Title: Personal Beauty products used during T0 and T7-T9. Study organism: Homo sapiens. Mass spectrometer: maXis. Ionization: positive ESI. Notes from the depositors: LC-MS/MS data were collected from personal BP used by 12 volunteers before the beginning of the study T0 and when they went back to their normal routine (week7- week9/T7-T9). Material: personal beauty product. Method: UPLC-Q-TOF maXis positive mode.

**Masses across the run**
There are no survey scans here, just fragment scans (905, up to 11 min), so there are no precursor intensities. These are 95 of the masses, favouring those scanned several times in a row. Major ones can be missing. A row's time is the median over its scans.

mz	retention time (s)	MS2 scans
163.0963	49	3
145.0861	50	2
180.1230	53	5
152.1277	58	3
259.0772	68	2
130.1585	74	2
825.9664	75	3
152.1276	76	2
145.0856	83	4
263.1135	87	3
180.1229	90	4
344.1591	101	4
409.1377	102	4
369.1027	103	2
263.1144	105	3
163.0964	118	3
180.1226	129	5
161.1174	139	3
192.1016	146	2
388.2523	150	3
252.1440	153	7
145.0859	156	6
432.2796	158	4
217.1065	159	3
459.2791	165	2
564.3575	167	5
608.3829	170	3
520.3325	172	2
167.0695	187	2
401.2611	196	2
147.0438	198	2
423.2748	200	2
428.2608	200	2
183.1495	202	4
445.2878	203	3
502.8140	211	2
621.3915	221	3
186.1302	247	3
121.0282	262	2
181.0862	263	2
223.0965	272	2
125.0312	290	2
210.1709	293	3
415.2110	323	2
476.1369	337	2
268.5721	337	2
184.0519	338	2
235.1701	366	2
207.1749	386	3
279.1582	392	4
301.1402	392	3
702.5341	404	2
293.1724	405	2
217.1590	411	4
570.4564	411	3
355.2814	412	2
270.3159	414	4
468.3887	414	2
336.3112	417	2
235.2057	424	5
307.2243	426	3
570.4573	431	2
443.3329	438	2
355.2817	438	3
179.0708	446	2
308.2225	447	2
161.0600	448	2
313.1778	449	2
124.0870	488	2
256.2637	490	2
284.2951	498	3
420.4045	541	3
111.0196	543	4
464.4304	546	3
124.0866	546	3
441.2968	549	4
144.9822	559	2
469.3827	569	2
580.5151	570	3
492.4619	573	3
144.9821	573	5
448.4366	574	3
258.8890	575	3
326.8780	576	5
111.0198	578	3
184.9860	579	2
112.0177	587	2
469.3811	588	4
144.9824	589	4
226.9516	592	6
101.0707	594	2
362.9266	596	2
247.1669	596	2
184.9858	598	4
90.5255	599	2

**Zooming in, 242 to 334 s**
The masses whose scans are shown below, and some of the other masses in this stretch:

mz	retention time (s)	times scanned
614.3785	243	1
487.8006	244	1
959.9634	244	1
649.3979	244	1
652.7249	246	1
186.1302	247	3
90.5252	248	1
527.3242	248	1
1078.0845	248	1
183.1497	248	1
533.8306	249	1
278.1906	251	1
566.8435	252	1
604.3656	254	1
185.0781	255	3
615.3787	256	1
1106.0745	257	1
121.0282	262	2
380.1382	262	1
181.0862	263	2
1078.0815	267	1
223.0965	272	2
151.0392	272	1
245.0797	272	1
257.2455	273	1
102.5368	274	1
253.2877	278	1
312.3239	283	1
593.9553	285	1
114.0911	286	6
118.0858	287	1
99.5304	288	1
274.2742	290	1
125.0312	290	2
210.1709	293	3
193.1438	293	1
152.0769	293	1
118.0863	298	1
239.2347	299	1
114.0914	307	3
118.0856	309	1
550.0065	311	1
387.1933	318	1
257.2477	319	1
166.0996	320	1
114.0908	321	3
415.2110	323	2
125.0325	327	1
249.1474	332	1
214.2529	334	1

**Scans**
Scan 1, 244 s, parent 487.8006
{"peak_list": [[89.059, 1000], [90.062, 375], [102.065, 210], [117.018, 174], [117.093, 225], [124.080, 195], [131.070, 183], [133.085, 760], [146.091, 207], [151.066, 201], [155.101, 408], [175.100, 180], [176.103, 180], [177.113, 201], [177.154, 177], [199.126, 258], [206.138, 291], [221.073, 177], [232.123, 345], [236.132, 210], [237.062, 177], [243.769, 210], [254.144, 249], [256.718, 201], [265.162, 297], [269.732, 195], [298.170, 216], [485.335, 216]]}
Small ions: 146.091 C5H12N3O2+, 89.059 C4H9O2+. Commonly read as 89.059 (polyethylene glycol unit), though other structures fit.

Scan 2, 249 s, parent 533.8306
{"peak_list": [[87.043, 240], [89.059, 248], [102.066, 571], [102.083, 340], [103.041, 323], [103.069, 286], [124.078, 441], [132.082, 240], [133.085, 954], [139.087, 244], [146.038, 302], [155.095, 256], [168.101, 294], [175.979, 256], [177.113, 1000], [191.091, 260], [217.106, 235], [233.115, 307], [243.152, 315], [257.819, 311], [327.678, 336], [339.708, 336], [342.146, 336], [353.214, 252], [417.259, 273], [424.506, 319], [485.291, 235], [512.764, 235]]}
Small ions: 89.059 C4H9O2+, 87.043 C4H7O2+. Commonly read as 89.059 (polyethylene glycol unit), though other structures fit.

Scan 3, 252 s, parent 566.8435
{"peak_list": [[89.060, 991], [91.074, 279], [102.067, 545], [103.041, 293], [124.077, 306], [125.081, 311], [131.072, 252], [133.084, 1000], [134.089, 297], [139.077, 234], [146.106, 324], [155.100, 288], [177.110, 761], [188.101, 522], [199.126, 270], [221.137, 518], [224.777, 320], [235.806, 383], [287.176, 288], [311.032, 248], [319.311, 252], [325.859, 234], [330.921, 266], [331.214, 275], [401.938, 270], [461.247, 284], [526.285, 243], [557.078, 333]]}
Small ions: 91.074 C4H11O2+, 89.060 C4H9O2+. Commonly read as 89.060 (polyethylene glycol unit), though other structures fit.

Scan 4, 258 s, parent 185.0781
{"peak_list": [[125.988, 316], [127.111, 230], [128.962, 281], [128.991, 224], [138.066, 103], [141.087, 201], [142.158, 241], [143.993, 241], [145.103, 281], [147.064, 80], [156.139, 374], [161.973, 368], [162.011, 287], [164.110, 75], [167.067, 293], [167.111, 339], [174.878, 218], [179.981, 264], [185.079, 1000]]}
Losses from the precursor: H2O to 167.067.

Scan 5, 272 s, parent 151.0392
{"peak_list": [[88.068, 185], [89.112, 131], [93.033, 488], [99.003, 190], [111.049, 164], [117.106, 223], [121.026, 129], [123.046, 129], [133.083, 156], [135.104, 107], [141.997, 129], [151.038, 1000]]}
C8H7O3+; most likely C8H6O3 as [M+H]+. No structure assigned.

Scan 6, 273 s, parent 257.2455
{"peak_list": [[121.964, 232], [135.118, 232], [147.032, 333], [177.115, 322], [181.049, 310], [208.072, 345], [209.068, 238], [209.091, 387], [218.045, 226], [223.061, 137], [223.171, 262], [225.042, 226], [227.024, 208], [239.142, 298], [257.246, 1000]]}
Ion formula probably C16H33O2+. This scan alone may not settle the call. Some main peaks are unassigned, so the spectrum may be mixed.

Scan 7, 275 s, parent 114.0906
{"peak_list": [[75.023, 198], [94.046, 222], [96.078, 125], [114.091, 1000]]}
Ion formula probably C6H12NO+. This scan alone may not settle the call.

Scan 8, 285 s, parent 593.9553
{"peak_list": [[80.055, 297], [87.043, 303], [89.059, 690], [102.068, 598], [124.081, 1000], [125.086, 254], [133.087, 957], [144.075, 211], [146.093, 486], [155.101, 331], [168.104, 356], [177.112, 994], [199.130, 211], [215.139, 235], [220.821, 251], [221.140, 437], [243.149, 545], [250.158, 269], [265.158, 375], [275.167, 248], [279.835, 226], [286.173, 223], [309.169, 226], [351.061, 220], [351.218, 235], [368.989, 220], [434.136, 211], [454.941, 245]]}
Small ions: 89.059 C4H9O2+, 87.043 C4H7O2+. Commonly read as 89.059 (polyethylene glycol unit), though other structures fit.

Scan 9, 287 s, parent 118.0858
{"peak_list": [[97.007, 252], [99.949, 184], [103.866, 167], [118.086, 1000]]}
The ion is C5H12NO2+. This scan alone may not settle the call.

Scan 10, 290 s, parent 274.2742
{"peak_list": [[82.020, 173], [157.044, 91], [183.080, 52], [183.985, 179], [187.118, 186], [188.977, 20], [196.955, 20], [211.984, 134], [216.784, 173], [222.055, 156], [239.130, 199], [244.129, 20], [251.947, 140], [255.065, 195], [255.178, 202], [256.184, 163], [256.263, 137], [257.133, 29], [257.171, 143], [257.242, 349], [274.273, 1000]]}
Ion formula probably C16H36NO2+. Some main peaks are unassigned, so the spectrum may be mixed.

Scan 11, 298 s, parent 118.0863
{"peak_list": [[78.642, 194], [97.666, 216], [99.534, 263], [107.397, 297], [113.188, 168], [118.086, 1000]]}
The ion is C5H12NO2+. This scan alone may not settle the call. Some main peaks are unassigned, so the spectrum may be mixed.

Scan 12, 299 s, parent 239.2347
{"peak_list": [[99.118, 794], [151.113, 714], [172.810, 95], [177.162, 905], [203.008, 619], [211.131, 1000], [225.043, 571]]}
Unassigned.

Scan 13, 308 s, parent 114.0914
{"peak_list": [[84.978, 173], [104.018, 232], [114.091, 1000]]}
Ion formula probably C6H12NO+. This scan alone may not settle the call.

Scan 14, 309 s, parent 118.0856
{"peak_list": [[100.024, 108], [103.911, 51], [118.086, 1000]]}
Ion formula probably C5H12NO2+. This scan alone may not settle the call.

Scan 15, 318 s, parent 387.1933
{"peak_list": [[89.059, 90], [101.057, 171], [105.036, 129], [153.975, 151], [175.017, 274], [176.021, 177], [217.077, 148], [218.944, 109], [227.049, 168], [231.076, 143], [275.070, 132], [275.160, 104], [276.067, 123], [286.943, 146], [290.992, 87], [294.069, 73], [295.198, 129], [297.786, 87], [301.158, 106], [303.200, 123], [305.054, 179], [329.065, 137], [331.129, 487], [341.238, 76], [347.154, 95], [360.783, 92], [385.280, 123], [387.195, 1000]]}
Losses from the precursor: C4H8 to 331.129. Small ions: 89.059 C4H9O2+. Commonly read as 89.059 (polyethylene glycol unit), though other structures fit.

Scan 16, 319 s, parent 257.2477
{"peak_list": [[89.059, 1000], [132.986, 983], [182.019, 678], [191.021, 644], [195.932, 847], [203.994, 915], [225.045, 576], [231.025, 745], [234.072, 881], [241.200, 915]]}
Ion formula probably C16H33O2+. Some main peaks are unassigned, so the spectrum may be mixed.

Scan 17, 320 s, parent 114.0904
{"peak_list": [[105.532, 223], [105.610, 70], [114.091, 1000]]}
The ion is C6H12NO+. This scan alone may not settle the call.

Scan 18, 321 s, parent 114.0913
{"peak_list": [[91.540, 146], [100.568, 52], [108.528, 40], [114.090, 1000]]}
The ion is C6H12NO+. This scan alone may not settle the call.

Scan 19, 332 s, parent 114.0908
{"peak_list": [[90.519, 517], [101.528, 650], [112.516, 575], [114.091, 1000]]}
Ion formula probably C6H12NO+. This scan alone may not settle the call. Some main peaks are unassigned, so the spectrum may be mixed.

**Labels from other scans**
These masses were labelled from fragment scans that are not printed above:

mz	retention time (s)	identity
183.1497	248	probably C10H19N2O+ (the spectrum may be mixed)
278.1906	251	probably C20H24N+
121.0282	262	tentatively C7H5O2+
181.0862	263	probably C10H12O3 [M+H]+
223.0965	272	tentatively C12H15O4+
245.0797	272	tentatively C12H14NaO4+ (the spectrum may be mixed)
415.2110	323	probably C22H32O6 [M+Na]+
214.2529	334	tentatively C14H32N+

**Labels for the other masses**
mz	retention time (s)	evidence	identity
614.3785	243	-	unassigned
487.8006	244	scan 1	unassigned
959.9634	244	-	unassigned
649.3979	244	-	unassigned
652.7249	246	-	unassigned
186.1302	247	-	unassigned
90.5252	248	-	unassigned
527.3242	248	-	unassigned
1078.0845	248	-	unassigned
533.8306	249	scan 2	unassigned
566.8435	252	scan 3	unassigned
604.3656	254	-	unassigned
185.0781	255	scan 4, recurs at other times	unassigned (perhaps background, or a peak's tail)
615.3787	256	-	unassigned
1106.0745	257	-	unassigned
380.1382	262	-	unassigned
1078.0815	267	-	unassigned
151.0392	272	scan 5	probably C8H6O3 [M+H]+
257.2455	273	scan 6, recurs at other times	tentatively C16H33O2+ (the spectrum may be mixed) (perhaps background, or a peak's tail)
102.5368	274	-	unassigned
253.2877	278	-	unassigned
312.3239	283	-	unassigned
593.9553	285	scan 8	unassigned
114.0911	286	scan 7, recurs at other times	tentatively C6H12NO+ (perhaps background, or a peak's tail)
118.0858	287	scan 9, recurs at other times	probably C5H12NO2+ (perhaps background, or a peak's tail)
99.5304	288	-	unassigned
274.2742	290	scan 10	tentatively C16H36NO2+ (the spectrum may be mixed)
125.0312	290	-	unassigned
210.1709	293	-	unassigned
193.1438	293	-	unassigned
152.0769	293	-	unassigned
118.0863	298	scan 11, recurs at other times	probably C5H12NO2+ (the spectrum may be mixed) (perhaps background, or a peak's tail)
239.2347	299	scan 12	unassigned
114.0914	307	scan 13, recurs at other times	tentatively C6H12NO+ (perhaps background, or a peak's tail)
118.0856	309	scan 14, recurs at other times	tentatively C5H12NO2+ (perhaps background, or a peak's tail)
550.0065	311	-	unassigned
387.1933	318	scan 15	unassigned
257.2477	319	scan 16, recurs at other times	tentatively C16H33O2+ (the spectrum may be mixed) (perhaps background, or a peak's tail)
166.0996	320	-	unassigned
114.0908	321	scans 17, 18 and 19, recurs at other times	probably C6H12NO+ (perhaps background, or a peak's tail)
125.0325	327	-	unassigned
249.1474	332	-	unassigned